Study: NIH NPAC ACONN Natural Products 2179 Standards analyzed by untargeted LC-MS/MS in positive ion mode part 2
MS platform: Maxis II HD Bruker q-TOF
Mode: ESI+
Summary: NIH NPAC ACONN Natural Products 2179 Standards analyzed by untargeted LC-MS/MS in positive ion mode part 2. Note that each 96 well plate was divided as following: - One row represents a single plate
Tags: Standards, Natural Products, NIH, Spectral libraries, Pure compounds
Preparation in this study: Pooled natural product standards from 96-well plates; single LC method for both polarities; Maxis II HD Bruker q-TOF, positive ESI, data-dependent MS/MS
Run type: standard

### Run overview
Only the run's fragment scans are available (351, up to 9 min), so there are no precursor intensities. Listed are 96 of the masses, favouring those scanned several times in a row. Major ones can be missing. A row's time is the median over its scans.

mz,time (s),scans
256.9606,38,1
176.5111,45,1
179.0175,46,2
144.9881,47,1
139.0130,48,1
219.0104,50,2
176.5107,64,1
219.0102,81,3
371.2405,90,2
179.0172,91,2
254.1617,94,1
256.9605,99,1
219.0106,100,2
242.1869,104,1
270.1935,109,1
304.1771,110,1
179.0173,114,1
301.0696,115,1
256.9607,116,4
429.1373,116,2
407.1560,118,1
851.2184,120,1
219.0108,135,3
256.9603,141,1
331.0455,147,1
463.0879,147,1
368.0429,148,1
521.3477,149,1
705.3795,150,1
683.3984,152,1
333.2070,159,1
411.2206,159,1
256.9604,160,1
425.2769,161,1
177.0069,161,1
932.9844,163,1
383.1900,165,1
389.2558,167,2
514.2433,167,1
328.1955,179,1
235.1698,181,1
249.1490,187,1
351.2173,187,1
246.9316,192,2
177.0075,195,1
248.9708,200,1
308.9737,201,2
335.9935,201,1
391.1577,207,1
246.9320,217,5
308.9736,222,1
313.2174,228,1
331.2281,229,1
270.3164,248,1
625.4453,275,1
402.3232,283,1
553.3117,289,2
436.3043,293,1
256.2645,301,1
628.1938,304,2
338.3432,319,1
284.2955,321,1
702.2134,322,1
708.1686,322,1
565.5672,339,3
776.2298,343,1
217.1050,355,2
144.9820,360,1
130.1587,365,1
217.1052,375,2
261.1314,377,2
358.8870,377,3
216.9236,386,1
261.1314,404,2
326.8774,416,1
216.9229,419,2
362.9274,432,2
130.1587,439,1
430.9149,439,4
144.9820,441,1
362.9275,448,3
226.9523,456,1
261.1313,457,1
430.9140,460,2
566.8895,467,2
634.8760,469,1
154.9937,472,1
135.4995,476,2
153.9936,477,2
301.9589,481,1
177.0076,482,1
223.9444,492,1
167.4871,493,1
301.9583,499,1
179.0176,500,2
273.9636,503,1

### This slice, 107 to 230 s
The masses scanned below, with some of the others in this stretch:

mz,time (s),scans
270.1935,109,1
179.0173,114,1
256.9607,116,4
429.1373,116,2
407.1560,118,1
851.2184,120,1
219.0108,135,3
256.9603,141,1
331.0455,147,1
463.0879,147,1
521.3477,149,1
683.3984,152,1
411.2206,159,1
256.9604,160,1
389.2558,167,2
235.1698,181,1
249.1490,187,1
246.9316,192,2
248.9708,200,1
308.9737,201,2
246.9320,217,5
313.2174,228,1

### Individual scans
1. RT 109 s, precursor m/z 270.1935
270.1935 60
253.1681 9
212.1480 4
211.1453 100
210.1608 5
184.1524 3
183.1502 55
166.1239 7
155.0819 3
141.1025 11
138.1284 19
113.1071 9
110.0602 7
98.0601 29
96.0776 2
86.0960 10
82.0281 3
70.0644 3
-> C12H24N5O2+; most likely C12H23N5O2 as [M+H]+. No structure assigned. Confidence 0.98.
Possible structures for C12H23N5O2 [M+H]+ (probability): 0.44 cyclo(L-Leu-Arg), CC(C)CC1NC(=O)C(CCCNC(=N)N)NC1=O; 0.07 CCC(C)C1NC(=O)C(CCCNC(=N)N)NC1=O (in silico); 0.49 not listed

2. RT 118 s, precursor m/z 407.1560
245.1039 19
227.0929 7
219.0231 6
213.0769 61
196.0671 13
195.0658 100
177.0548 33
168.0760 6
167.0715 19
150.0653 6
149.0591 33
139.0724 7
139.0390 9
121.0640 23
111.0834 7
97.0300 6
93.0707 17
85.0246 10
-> C17H27O11+; most likely C17H26O11 as [M+H]+. No structure assigned. Confidence 0.95.
Possible structures for C17H26O11 [M+H]+ (probability): 0.15 6beta-hydroxyloganin, COC(=O)C1=COC(OC2OC(CO)C(O)C(O)C2O)C2C(C)C(O)C(O)C12; 0.85 not listed

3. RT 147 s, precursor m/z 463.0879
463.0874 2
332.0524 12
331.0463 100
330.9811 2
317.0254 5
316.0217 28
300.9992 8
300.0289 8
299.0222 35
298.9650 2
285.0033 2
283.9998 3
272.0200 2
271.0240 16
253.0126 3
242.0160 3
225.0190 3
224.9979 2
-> C21H19O12+; most likely C21H18O12 as [M+H]+. No structure assigned. Confidence 0.94.
Possible structures for C21H18O12 [M+H]+ (probability): 0.46 COc1c(O)cc2c(=O)oc3c(OC)c(OC4OCC(O)C(O)C4O)cc4c(=O)oc1c2c34; 0.06 COc1cc2c(=O)oc3c(OC)c(OC4OC(CO)C(O)C4O)cc4c(=O)oc(c1O)c2c34; 0.05 COc1cc2c(=O)oc3c(OC4OC(CO)C(O)C4O)c(OC)cc4c(=O)oc(c1O)c2c34; 0.43 not listed

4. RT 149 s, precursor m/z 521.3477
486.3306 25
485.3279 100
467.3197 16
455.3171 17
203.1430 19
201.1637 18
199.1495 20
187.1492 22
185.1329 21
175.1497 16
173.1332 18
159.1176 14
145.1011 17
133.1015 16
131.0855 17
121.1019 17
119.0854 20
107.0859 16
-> C30H49O7+; most likely C30H48O7 as [M+H]+. No structure assigned. Confidence 0.98.

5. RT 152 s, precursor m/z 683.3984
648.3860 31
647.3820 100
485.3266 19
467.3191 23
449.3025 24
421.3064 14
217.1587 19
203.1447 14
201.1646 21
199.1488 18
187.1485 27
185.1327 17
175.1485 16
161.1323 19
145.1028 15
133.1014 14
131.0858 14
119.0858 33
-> C36H59O12+; most likely C36H58O12 as [M+H]+. No structure assigned. Confidence 0.96.

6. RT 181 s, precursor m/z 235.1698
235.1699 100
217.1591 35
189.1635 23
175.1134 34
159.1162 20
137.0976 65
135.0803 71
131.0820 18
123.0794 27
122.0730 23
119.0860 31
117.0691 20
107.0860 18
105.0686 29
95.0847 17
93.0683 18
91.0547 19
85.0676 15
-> Composition C15H23O2+; not identified further. Confidence 1.00.

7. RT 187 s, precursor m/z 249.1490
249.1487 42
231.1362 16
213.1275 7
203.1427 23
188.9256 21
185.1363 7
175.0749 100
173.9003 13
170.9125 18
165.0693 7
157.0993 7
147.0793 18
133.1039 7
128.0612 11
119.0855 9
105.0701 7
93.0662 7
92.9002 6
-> Composition C15H21O3+; not identified further. Confidence 1.00.

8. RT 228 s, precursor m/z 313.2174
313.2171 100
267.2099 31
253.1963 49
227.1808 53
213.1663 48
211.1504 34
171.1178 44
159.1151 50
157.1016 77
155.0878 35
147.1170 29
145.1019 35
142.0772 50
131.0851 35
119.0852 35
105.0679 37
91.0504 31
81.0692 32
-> Composition C21H29O2+; not identified further. Confidence 0.95.
Possible structures for C21H30O3 [M+H-H2O]+ (probability): 0.15 Phomopsidin, CC=C(C)C1C(C)=CC2C(O)CCC(C)C2C1C=CC=CC(=O)O; 0.85 not listed

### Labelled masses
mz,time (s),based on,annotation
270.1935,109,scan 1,probably C12H23N5O2 [M+H]+
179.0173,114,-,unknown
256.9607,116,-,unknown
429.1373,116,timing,probably [M+Na]+ of the molecule that gives 407.1560 (C17H26O11)
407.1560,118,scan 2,probably C17H26O11 [M+H]+
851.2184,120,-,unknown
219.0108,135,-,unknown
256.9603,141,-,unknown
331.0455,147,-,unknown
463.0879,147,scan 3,probably C21H18O12 [M+H]+
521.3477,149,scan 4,probably C30H48O7 [M+H]+
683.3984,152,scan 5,probably C36H58O12 [M+H]+
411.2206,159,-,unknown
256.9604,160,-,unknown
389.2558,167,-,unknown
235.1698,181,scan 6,C15H23O2+
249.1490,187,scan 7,C15H21O3+
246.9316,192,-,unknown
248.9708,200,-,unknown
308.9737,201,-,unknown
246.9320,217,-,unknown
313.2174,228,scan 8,C21H29O2+

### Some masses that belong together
- At 118 s, 2 masses probably come from one molecule, C17H26O11: 407.1560 [M+H]+ and 429.1373 [M+Na]+.